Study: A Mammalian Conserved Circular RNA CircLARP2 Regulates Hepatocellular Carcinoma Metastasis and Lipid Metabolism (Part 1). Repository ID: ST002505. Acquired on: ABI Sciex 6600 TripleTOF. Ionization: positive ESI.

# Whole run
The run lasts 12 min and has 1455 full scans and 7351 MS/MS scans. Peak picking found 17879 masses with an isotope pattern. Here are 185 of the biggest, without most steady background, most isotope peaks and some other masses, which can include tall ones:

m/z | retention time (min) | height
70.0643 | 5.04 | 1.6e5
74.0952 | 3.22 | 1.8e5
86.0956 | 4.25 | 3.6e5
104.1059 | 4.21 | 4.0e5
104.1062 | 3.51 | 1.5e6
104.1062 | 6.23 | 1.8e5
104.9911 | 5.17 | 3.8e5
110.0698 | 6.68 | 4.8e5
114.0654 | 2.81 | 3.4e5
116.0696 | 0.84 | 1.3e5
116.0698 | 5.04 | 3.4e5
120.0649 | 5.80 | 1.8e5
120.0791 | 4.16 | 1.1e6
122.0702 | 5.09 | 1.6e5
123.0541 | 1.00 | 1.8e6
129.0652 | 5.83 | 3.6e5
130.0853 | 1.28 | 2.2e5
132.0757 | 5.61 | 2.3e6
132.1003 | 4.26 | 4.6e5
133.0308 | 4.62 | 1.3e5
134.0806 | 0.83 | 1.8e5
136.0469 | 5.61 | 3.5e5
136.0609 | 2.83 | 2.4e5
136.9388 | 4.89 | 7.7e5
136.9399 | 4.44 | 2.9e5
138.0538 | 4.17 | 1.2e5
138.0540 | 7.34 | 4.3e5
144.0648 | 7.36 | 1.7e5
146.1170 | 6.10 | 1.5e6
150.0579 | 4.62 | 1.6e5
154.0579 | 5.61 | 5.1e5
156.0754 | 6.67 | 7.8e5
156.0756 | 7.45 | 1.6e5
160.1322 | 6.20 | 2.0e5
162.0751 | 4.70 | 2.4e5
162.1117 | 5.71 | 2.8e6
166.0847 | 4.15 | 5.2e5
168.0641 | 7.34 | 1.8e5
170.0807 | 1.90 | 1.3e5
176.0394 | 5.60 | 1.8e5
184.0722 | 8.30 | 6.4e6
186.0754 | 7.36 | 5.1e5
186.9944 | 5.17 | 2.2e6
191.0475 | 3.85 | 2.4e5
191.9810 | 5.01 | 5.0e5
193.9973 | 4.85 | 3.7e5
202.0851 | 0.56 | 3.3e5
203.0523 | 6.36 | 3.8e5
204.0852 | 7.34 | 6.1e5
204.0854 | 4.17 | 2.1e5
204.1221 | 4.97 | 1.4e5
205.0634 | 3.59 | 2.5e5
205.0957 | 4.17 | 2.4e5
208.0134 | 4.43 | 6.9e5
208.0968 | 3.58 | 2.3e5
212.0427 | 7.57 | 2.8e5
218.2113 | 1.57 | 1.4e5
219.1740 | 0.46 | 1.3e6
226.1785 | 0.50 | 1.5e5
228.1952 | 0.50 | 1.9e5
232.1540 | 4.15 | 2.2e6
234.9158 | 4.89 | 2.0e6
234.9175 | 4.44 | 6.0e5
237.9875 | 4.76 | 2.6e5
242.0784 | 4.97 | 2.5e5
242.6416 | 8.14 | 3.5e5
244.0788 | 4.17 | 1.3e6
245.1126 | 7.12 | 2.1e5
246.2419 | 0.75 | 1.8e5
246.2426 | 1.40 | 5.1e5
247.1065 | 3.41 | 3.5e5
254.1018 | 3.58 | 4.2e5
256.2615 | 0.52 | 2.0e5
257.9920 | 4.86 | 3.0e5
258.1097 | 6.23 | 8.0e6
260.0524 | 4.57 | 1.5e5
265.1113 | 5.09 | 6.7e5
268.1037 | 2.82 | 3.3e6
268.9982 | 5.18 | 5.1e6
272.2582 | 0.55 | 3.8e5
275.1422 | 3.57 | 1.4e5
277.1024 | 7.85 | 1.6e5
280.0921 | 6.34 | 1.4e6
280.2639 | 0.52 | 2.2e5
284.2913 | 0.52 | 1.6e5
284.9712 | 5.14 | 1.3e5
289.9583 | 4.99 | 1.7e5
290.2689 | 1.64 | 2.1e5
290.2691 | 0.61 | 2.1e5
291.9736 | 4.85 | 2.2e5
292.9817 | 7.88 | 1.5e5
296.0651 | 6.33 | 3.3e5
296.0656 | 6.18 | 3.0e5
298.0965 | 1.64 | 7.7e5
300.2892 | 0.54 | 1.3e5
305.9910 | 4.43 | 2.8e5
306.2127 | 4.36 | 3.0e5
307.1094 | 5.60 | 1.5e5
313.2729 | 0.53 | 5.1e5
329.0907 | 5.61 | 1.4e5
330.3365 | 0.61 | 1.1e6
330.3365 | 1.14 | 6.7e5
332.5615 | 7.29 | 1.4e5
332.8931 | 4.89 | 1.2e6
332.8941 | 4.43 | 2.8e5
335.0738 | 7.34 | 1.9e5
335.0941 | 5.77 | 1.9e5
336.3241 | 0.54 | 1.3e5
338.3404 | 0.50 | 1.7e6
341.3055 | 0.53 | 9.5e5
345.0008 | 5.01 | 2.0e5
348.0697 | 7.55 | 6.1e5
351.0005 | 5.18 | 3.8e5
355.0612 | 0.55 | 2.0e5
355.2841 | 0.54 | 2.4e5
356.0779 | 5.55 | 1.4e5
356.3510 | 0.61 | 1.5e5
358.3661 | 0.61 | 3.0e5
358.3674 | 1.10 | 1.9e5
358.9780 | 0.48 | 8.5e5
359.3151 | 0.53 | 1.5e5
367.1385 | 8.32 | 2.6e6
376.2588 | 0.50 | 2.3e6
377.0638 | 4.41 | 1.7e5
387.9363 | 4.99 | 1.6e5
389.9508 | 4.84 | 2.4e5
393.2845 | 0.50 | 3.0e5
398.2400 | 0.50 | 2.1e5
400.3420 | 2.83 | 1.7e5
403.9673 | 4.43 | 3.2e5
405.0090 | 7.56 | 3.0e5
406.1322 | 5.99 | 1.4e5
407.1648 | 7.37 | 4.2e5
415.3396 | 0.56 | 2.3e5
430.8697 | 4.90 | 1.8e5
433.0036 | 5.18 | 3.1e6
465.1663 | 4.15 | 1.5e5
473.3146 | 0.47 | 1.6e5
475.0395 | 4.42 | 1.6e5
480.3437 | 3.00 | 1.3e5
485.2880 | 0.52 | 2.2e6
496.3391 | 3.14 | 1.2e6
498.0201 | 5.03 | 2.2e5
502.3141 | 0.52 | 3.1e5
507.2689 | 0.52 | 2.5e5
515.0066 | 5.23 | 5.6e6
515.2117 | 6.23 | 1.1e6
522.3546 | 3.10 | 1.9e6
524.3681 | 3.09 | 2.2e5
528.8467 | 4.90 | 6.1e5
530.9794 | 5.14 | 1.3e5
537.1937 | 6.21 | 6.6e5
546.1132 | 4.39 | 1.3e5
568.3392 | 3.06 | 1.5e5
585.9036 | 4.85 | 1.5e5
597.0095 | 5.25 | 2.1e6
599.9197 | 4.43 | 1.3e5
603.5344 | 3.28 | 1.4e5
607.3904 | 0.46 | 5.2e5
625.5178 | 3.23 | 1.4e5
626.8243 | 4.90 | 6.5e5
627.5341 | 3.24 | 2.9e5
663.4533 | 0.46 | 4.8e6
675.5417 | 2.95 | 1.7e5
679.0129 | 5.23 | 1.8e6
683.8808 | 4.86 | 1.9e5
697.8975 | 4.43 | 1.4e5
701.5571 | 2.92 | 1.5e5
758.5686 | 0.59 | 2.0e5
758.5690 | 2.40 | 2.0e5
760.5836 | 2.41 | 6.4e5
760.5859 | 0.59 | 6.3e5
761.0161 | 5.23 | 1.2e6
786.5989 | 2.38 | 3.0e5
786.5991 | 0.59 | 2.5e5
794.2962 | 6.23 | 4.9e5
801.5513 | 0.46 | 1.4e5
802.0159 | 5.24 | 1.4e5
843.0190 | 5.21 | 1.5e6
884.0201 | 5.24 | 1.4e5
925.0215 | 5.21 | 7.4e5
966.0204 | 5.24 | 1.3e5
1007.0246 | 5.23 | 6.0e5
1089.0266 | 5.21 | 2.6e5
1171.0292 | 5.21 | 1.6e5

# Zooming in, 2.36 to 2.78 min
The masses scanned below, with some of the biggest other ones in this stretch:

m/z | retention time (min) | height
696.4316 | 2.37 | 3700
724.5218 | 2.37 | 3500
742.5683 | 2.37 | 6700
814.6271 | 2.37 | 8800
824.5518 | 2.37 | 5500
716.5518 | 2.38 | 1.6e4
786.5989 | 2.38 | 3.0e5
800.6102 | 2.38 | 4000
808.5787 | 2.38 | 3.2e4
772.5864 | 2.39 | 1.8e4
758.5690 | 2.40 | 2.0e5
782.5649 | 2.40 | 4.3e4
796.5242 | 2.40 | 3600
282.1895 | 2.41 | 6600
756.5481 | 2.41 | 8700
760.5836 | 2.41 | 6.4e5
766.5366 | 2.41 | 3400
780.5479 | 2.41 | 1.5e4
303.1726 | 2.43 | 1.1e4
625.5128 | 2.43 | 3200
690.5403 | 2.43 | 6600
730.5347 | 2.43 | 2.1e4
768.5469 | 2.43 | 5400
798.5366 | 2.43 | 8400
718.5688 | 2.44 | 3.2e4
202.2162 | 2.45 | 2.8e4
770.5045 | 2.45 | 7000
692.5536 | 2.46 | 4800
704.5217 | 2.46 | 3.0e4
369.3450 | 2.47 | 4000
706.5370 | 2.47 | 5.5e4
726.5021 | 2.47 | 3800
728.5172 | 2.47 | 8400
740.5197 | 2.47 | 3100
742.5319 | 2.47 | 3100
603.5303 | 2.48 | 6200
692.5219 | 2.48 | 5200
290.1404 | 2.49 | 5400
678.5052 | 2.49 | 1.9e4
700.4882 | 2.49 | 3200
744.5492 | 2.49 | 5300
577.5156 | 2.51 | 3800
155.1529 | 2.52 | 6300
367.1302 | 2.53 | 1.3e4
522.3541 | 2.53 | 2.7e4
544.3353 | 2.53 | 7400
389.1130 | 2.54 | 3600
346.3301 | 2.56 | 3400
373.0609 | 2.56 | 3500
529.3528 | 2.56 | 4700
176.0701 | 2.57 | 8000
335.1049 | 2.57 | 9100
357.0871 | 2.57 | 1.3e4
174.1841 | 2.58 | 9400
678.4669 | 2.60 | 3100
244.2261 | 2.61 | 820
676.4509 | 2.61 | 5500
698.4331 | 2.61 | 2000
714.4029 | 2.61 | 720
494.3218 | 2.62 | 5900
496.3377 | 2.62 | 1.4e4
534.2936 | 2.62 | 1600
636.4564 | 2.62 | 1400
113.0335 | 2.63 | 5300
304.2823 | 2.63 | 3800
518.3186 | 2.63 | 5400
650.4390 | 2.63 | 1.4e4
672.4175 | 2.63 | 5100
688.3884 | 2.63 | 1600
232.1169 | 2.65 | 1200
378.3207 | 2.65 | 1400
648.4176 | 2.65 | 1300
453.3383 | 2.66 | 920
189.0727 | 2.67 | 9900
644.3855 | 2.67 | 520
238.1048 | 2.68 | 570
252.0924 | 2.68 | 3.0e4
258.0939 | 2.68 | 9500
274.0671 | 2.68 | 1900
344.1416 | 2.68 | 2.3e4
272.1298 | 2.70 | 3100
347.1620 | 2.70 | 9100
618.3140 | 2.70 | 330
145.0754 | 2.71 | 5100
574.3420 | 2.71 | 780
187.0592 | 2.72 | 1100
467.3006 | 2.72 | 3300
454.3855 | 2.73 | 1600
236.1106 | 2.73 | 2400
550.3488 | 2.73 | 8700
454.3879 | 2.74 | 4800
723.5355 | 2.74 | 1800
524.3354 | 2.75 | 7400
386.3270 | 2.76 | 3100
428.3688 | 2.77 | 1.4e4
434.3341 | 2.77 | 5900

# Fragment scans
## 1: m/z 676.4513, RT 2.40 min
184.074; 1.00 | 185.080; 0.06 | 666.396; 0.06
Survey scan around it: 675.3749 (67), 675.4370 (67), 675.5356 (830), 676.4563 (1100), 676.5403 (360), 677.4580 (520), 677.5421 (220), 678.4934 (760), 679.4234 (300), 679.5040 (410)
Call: Likely formula C35H66NO9P ([M+H]+, ion C35H67NO9P+). Estimated probability 0.81. Likely class: Glycerophospholipids. This scan alone may not settle the call.

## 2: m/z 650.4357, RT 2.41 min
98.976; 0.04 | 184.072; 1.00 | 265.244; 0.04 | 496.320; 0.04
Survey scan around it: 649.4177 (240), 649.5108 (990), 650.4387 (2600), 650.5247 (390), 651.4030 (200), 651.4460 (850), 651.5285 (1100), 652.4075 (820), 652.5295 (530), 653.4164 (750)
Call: Tentatively the lipid PC 25:1;O (C33H64NO9P, [M+H]+). This scan alone may not settle the call. Estimated probability 0.66.
Peak assignments:
184.072 C5H15NO4P+

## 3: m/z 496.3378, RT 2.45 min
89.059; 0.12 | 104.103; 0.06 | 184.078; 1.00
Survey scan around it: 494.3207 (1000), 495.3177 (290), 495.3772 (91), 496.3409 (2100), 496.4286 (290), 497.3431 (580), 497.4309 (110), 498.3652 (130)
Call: Composition C24H51NO7P+; not identified further. This scan alone may not settle the call. Much of the strong signal is not assigned to this ion.

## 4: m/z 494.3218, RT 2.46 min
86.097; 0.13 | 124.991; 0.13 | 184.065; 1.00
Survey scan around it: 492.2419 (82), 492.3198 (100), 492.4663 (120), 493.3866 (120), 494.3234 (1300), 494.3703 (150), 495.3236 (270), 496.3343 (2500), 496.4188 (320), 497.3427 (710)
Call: Tentatively the lipid LPC 16:1 (C24H48NO7P, [M+H]+). Estimated probability 0.58.
Peak assignments:
86.097 C5H12N+

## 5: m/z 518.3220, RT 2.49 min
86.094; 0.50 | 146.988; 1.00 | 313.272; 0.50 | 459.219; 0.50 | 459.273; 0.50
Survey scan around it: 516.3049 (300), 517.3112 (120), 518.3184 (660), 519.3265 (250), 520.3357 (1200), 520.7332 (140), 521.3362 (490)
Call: Comes out with scan 3, and the two masses fit one molecule, C24H50NO7P, as [M+H]+ there and [M+Na]+ here. So this ion is probably C24H50NNaO7P+.

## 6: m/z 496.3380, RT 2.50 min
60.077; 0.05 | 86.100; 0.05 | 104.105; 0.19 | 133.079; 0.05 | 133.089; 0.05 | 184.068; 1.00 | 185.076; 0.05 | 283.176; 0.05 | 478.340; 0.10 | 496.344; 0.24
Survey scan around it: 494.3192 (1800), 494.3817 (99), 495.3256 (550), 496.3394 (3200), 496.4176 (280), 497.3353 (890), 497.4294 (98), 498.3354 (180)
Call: [M]+ of LPC 16:0, C24H51NO7P; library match, given at the level the spectrum supports. (lysophosphatidylcholine).
Peak assignments:
496.344 precursor
104.105 C5H14NO+

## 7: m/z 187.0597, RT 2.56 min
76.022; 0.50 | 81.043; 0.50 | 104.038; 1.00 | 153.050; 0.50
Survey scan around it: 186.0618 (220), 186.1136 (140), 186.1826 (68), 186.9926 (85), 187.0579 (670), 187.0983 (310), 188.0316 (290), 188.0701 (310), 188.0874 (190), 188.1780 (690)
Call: Best ion formula, uncertain: C8H11O5+. Another ion of the same compound would help confirm this. Much of the strong signal is not assigned to this ion.

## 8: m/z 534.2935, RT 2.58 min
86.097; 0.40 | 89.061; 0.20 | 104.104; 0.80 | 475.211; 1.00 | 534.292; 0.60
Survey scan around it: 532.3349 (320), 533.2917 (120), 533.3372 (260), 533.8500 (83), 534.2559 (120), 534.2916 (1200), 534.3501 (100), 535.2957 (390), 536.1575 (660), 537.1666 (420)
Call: Comes out with scan 3, and the two masses fit one molecule, C24H50NO7P, as [M+H]+ there and [M+K]+ here. That would make the ion C24H50KNO7P+.

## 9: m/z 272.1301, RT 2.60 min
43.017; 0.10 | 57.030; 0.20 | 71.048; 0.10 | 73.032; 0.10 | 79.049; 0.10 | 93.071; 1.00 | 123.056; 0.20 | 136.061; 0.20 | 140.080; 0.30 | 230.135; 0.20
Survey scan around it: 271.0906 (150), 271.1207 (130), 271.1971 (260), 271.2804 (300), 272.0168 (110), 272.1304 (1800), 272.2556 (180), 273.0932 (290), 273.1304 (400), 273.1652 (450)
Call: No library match. Formula: undetermined. Low-mass fragments fit 93.071 C7H9+, 43.017 C2H3O+.

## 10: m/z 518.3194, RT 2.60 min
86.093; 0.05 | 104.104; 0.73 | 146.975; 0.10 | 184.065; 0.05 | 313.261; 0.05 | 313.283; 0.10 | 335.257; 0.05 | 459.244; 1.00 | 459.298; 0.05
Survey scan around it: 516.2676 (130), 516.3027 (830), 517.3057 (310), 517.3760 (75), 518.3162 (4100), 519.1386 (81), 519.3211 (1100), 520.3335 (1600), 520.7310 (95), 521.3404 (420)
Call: Elutes with scan 3, and the two masses fit one molecule, C24H50NO7P, as [M+H]+ there and [M+Na]+ here. Probably LPC 16:0, C24H50NO7P, as [M+Na]+. Estimated probability 0.71.
Peak assignments:
459.244 C21H41NaO7P+ (C3H9N lost)

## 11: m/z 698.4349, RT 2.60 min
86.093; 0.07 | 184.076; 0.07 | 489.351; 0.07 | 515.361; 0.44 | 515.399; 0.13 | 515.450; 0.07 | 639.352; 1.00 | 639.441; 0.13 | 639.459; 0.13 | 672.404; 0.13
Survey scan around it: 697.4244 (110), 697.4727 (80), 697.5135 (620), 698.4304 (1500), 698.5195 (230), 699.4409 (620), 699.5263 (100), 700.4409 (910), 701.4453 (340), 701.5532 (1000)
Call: This mass peaks at the same time as that of scan 1, and the two masses fit one molecule, C35H66NO9P, as [M+H]+ there and [M+Na]+ here. That would make the ion C35H66NNaO9P+.

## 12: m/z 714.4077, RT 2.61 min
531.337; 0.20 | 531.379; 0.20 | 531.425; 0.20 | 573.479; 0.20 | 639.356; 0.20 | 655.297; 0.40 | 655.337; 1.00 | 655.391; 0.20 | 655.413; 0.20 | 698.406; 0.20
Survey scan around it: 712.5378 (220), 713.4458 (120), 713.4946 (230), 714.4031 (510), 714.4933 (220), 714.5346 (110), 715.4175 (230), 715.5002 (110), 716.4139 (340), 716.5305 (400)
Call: This mass peaks at the same time as that of scan 1, and the two masses fit one molecule, C35H66NO9P, as [M+H]+ there and [M+K]+ here. Tentatively the lipid PS O-29:2 (C35H66NO9P, [M+K]+). Another ion of the same compound would help confirm this. Estimated probability 0.64. The spectrum may be mixed.
Peak assignments:
655.337 C32H57KO9P+ (C3H9N lost)
531.337 C30H53KO3P+

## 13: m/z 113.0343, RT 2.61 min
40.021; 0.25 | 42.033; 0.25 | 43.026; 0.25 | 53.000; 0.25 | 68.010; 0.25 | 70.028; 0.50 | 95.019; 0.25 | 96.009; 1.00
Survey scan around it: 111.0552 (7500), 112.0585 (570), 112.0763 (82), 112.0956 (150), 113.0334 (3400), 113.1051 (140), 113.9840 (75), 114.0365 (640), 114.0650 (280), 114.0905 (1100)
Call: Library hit: Uracil; C4H4N2O2; [M+H]+; Oc1ccnc(O)n1. Class: Organoheterocyclic compounds / Diazines.
Peak assignments:
70.028 C3H4NO+ (HNCO lost)

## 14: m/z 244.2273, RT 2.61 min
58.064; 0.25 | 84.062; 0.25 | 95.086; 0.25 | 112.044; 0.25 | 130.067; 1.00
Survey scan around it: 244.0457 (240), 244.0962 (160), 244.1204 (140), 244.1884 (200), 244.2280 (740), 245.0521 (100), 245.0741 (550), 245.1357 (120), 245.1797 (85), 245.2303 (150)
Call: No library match. Formula: undetermined. Low-mass fragments fit 58.064 C3H8N+. The spectrum may be mixed.

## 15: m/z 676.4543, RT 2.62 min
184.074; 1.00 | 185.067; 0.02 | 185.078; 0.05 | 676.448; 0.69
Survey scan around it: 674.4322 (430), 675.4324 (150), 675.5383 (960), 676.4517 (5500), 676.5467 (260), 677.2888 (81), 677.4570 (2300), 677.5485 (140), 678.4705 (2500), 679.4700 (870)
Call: Comes out with scan 12, and the two masses fit one molecule, C35H66NO9P, as [M+K]+ there and [M+H]+ here. So this ion is probably C35H67NO9P+.

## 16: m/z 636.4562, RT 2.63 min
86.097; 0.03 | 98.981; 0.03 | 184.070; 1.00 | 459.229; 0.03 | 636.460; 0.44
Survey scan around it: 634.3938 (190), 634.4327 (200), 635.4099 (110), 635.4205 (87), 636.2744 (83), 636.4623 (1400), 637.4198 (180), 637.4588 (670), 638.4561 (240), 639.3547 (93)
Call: Best ion formula, uncertain: C33H67NO8P+. This scan alone may not settle the call.

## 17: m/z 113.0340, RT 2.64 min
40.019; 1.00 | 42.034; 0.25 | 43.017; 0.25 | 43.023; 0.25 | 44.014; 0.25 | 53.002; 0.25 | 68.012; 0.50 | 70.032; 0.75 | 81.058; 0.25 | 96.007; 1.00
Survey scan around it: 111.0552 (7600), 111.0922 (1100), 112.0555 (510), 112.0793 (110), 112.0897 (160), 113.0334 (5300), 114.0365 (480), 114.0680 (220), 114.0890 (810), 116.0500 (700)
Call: Composition C4H5N2O2+; not identified further. Estimated probability 0.96.
Peak assignments:
96.007 C4H2NO2+ (NH3 lost)
68.012 C3H2NO+ (CH3NO lost)
53.002 C3HO+ (CH4N2O lost)
44.014 CH2NO+ (C3H3NO lost)
43.017 C2H3O+ (C2H2N2O lost)
42.034 C2H4N+ (C2HNO2 lost)
40.019 C2H2N+ (C2H3NO2 lost)

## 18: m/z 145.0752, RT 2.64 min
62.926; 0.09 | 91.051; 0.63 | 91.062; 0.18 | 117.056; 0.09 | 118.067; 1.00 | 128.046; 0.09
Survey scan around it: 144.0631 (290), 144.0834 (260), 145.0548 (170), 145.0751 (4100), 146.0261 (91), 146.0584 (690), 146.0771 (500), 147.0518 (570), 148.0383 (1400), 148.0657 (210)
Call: Composition C9H9N2+; not identified further. This scan alone may not settle the call. Much of the strong signal is not assigned to this ion.

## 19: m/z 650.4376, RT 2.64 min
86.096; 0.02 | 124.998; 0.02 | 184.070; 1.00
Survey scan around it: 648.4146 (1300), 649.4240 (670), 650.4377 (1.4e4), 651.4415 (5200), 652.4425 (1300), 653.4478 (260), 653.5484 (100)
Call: Composition C33H65NO9P+; not identified further. This scan alone may not settle the call.

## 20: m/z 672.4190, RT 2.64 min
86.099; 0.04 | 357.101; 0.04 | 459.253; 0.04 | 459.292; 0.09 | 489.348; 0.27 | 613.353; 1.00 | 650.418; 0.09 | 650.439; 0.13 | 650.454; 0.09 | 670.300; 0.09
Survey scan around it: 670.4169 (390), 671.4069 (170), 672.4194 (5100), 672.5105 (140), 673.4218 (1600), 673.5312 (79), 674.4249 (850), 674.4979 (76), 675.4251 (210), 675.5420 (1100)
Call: This mass peaks at the same time as that of scan 2, and together they fit one molecule, C33H64NO9P, as [M+H]+ there and [M+Na]+ here. That would make the ion C33H64NNaO9P+.

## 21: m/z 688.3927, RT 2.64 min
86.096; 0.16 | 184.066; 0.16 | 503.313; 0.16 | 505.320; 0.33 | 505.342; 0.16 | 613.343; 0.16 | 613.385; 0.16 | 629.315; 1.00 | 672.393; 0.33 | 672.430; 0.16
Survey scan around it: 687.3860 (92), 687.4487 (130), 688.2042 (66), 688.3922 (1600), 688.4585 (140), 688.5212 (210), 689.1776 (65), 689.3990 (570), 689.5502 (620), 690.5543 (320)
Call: Composition C33H64KNO9P+; not identified further. Estimated probability 0.90. Likely class: Glycerophospholipids. Another ion of the same compound would help confirm this.
Peak assignments:
629.315 C30H55KO9P+ (C3H9N lost)
613.385 C33H58O8P+
505.320 C28H51KO3P+
86.096 C5H12N+

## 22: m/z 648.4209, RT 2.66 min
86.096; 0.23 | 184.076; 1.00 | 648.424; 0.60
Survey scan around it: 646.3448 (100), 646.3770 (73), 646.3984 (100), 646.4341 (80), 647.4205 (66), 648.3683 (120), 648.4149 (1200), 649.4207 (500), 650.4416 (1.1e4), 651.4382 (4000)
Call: Probably PS 27:0, C33H64NO10P, as [M+H-H2O]+. Estimated probability 0.71.
Peak assignments:
648.424 precursor
184.076 C12H10NO+
86.096 C5H12N+

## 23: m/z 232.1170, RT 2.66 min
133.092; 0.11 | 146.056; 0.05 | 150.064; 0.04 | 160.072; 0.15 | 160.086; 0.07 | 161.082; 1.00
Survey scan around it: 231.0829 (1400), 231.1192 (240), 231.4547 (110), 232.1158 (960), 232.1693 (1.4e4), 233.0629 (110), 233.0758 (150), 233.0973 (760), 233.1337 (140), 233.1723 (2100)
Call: Tentatively bis-tris, OCCN(CCO)C(CO)(CO)CO (C8H19NO5, [M+Na]+). Estimated probability 0.65. Likely class: Organonitrogen compounds. Another ion of the same compound would help confirm this. The spectrum may be mixed.
Peak assignments:
161.082 C7H13O4+

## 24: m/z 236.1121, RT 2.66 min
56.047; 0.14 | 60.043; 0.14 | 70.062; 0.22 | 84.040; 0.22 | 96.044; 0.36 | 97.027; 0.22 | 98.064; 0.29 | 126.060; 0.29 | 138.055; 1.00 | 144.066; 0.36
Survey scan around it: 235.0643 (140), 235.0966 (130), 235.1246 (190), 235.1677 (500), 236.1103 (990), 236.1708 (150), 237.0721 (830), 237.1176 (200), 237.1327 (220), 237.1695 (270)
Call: Likely formula C9H17NO6 ([M+H]+, ion C9H18NO6+). Estimated probability 0.95. Likely class: Organooxygen compounds.
Structure candidates for C9H17NO6 [M+H]+, most likely first:
11% Methyl 2-acetamido-2-deoxy-glucopyranoside, COC1OC(CO)C(O)C(O)C1NC(C)=O
4% COC1C(O)C(CO)OC(O)C1NC(C)=O
85% something else
Peak assignments:
144.066 C6H10NO3+ (C3H8O3 lost)
138.055 C7H8NO2+
97.027 C5H5O2+
96.044 C5H6NO+

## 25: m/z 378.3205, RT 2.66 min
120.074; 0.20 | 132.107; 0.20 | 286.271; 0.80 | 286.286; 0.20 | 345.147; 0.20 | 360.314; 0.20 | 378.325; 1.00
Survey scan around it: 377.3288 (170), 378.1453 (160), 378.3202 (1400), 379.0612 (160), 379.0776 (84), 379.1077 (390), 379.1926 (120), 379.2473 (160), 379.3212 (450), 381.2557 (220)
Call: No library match. Ranked ion formulas (unconfirmed): C20H44NO5+ 0.67. The first would be C20H43NO5 as [M+H]+.

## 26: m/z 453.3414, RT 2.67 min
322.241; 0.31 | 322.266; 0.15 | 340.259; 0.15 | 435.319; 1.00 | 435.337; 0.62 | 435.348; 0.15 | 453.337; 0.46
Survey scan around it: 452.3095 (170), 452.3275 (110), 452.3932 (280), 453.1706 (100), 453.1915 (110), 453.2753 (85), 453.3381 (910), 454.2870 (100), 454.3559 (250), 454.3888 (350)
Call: Best ion formula, uncertain: C24H45N4O4+. This scan alone may not settle the call.

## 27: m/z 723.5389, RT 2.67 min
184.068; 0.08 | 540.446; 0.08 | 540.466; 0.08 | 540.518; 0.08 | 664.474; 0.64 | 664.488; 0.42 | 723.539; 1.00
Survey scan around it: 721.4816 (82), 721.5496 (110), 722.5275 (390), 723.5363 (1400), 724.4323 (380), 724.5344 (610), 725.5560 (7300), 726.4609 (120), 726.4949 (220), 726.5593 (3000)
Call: Likely formula C39H77N2O6P ([M+Na]+, ion C39H77N2NaO6P+). Estimated probability 0.78. Likely class: Sphingolipids. This scan alone may not settle the call.

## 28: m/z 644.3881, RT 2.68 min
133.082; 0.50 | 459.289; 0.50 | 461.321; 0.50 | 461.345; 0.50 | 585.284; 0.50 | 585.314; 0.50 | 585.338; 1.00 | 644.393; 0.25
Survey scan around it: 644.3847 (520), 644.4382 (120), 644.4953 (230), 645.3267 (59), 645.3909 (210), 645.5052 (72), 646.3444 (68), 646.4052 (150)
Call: Probably PC 23:1;O, C31H60NO9P, as [M+Na]+. Another ion of the same compound would help confirm this. Estimated probability 0.75. The spectrum may be mixed.
Peak assignments:
644.393 precursor
585.314 C28H51NaO9P+ (C3H9N lost)

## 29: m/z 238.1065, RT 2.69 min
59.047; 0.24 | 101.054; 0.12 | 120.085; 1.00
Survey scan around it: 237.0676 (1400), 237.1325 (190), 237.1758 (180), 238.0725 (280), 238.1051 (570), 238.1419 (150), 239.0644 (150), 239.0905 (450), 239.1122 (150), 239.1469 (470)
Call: Composition C12H16NO4+; not identified further. This scan alone may not settle the call. Much of the strong signal is not assigned to this ion. The spectrum may be mixed.

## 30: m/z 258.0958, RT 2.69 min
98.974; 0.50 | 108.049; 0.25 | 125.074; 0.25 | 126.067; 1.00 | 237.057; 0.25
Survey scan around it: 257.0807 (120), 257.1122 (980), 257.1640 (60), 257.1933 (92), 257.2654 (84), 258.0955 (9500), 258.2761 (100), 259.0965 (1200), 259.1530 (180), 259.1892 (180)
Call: Composition C9H17NNaO6+; not identified further. Another ion of the same compound would help confirm this.

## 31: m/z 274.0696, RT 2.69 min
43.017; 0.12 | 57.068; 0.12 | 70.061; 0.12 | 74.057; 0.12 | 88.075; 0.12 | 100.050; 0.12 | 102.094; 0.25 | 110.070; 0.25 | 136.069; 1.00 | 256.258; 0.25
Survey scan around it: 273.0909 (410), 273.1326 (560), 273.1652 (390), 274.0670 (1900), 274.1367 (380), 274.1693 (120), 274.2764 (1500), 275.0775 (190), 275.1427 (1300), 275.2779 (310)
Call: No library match. Formula: undetermined. Low-mass fragments fit 88.075 C4H10NO+, 57.068 C4H9+, 43.017 C2H3O+. The spectrum may be mixed.

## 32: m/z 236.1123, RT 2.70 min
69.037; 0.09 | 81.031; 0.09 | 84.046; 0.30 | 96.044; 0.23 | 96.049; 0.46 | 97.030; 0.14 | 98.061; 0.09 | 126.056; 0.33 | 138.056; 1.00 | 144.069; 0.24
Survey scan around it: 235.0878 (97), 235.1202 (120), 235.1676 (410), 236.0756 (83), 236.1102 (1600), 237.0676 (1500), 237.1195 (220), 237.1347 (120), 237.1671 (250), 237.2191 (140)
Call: Composition C9H18NO6+; not identified further. This scan alone may not settle the call.

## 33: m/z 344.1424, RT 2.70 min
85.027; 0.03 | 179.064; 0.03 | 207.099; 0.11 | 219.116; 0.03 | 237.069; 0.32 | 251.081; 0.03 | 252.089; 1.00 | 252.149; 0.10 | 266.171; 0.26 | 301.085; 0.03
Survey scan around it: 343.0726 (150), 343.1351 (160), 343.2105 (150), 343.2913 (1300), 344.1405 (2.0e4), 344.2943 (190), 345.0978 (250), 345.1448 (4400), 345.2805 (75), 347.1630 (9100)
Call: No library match. Ranked ion formulas (unconfirmed): C18H22N3O2S+ 0.68. The first would be C18H21N3O2S as [M+H]+. If C18H22N3O2S+: peaks explained: 252.149 C16H18N3+, 237.069 C11H13N2O2S+.

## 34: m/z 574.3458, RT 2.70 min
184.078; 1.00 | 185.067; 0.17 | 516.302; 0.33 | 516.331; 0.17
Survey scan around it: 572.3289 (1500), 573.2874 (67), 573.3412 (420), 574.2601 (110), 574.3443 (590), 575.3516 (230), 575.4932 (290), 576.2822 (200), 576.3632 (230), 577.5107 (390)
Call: Best ion formula, uncertain: C27H54NNaO8P+. Another ion of the same compound would help confirm this.

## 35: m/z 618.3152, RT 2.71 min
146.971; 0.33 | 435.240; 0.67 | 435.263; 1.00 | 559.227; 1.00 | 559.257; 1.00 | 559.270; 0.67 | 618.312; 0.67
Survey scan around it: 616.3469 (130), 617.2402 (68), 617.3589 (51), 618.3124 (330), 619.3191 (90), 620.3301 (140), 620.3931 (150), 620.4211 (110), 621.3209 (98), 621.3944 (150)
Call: Best ion formula, uncertain: C28H54KNO9P+. Another ion of the same compound would help confirm this. Estimated probability 0.79.
Peak assignments:
618.312 precursor
435.240 C23H41KO3P+

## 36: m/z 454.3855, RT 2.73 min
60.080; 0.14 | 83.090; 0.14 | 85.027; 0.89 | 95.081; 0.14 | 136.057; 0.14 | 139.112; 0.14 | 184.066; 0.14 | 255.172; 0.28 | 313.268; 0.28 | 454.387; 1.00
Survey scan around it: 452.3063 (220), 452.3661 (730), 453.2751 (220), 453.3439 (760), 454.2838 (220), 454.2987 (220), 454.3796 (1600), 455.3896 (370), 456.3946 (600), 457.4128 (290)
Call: Best ion formula, uncertain: C27H52NO4+. This scan alone may not settle the call.

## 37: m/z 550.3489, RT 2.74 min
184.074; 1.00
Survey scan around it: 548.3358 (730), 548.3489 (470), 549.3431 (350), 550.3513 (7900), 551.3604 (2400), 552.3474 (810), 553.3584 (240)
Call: Best ion formula, uncertain: C27H53NO8P+. Estimated probability 0.64.

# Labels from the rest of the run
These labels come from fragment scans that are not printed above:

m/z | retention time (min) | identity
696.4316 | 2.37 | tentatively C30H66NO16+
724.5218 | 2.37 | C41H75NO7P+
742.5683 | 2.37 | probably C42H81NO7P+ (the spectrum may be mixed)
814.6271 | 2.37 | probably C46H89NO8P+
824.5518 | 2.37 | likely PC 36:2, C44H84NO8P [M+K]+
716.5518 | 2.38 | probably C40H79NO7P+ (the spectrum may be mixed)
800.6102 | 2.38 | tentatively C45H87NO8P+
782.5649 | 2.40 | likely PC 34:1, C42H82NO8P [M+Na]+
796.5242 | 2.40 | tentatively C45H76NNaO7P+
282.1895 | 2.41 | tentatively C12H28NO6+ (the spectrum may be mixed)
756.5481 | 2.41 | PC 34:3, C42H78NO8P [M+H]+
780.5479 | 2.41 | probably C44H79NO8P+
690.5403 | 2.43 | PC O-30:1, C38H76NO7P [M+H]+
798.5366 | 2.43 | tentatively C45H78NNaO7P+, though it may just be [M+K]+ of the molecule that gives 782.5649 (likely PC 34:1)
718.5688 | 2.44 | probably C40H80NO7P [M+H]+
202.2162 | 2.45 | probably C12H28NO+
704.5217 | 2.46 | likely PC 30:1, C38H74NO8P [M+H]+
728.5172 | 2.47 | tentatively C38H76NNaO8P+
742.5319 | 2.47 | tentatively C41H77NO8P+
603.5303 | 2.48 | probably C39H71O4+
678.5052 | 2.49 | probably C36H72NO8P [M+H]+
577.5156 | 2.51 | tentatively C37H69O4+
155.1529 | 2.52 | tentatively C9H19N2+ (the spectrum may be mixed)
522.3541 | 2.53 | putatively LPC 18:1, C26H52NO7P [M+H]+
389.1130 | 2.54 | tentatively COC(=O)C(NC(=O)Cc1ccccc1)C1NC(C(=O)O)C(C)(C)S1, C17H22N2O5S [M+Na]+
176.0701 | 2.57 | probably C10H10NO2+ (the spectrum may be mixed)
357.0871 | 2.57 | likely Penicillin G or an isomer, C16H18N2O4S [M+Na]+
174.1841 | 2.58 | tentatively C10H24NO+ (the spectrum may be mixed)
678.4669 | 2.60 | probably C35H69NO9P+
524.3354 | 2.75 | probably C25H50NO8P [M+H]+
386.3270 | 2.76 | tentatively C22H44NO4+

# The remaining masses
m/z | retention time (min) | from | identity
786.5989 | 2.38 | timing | probably [M+H]+ of the molecule that gives 824.5518 (likely PC 36:2)
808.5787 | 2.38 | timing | probably [M+Na]+ of the molecule that gives 824.5518 (likely PC 36:2)
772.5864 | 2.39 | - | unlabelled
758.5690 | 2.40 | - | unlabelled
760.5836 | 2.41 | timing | probably [M+H]+ of the molecule that gives 782.5649 (likely PC 34:1)
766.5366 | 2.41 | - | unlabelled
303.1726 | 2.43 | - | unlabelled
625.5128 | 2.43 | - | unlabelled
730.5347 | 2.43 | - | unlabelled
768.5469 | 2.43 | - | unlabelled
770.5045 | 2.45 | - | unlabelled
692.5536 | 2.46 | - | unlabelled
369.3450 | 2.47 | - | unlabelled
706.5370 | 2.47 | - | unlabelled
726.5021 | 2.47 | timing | probably [M+Na]+ of the molecule that gives 704.5217 (likely PC 30:1)
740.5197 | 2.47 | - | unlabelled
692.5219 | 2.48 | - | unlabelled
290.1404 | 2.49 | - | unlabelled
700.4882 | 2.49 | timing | probably [M+Na]+ of the molecule that gives 678.5052 (C36H72NO8P)
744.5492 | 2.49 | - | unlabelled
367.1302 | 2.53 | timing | probably [M+H]+ of the molecule that gives 389.1130 (C17H22N2O5S)
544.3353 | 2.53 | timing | probably [M+Na]+ of the molecule that gives 522.3541 (putatively LPC 18:1)
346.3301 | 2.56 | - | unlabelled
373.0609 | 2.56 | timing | probably [M+K]+ of the molecule that gives 357.0871 (likely Penicillin G or an isomer)
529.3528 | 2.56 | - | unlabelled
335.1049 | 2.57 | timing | probably [M+H]+ of the molecule that gives 357.0871 (likely Penicillin G or an isomer)
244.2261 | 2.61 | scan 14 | unlabelled
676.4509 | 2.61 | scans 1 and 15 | probably C35H66NO9P [M+H]+
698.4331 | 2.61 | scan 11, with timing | probably [M+Na]+ of the molecule that gives 676.4509 (C35H66NO9P)
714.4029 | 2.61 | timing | probably [M+K]+ of the molecule that gives 676.4509 (C35H66NO9P)
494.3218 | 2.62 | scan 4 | tentatively LPC 16:1, C24H48NO7P [M+H]+
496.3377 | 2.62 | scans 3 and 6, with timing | putatively LPC 16:0, C24H51NO7P [M]+, though it may just be [M+H]+ of the molecule that gives 518.3186 (likely LPC 16:0)
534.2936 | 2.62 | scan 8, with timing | probably [M+K]+ of the molecule that gives 518.3186 (likely LPC 16:0)
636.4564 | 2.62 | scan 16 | tentatively C33H67NO8P+
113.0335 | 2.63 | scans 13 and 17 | putatively Uracil, C4H4N2O2 [M+H]+
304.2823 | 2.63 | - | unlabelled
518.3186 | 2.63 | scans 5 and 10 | likely LPC 16:0, C24H50NO7P [M+Na]+
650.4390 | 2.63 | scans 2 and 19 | tentatively PC 25:1;O, C33H64NO9P [M+H]+
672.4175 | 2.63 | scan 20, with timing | probably [M+Na]+ of the molecule that gives 650.4390 (tentatively PC 25:1;O)
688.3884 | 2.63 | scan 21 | probably C33H64KNO9P+
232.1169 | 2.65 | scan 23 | tentatively bis-tris, C8H19NO5 [M+Na]+ (the spectrum may be mixed), usually a lab contaminant
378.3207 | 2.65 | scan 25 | unlabelled
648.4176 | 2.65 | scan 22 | likely PS 27:0, C33H64NO10P [M+H-H2O]+
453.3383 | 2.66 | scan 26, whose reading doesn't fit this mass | unlabelled
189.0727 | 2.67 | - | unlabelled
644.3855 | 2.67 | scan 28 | likely PC 23:1;O, C31H60NO9P [M+Na]+ (the spectrum may be mixed)
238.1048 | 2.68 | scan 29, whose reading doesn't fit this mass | unlabelled
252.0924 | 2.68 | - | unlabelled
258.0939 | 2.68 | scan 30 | probably C9H17NNaO6+
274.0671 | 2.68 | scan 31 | unlabelled
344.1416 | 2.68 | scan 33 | unlabelled
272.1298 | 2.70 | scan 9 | unlabelled
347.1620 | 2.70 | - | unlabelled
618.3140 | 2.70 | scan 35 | tentatively C28H54KNO9P+
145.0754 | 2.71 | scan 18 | probably C9H9N2+ (the spectrum may be mixed)
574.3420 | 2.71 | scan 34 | tentatively C27H54NNaO8P+
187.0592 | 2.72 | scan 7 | tentatively C8H11O5+ (the spectrum may be mixed)
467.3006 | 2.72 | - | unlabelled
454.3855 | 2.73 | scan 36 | tentatively C27H52NO4+
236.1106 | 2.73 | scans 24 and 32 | probably C9H17NO6 [M+H]+
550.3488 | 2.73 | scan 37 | tentatively C27H53NO8P+
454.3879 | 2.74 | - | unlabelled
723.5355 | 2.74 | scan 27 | probably C39H77N2O6P [M+Na]+
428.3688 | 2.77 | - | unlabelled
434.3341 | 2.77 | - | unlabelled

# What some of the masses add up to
- At 2.37 min, 3 masses probably come from one molecule, likely PC 36:2 (C44H84NO8P): 824.5518 [M+K]+, 786.5989 [M+H]+ and 808.5787 [M+Na]+.
- At 2.40 min, 2 masses probably come from one molecule, likely PC 34:1 (C42H82NO8P): 782.5649 [M+Na]+ and 760.5836 [M+H]+.
- At 2.46 min, 2 masses probably come from one molecule, likely PC 30:1 (C38H74NO8P): 704.5217 [M+H]+ and 726.5021 [M+Na]+.
- At 2.49 min, 2 masses probably come from one molecule, C36H72NO8P: 678.5052 [M+H]+ and 700.4882 [M+Na]+.
- At 2.53 min, 2 masses probably come from one molecule, putatively LPC 18:1 (C26H52NO7P): 522.3541 [M+H]+ and 544.3353 [M+Na]+.
- At 2.54 min, 2 masses probably come from one molecule, tentatively COC(=O)C(NC(=O)Cc1ccccc1)C1NC(C(=O)O)C(C)(C)S1 (C17H22N2O5S): 389.1130 [M+Na]+ and 367.1302 [M+H]+.
- At 2.57 min, 3 masses probably come from one molecule, likely Penicillin G or an isomer (C16H18N2O4S): 357.0871 [M+Na]+, 335.1049 [M+H]+ and 373.0609 [M+K]+.
- At 2.61 min, 3 masses probably come from one molecule, C35H66NO9P: 676.4509 [M+H]+, 698.4331 [M+Na]+ and 714.4029 [M+K]+.
- At 2.63 min, 2 masses probably come from one molecule, likely LPC 16:0 (C24H50NO7P): 518.3186 [M+Na]+ and 534.2936 [M+K]+.
- At 2.63 min, 2 masses probably come from one molecule, tentatively PC 25:1;O (C33H64NO9P): 650.4390 [M+H]+ and 672.4175 [M+Na]+.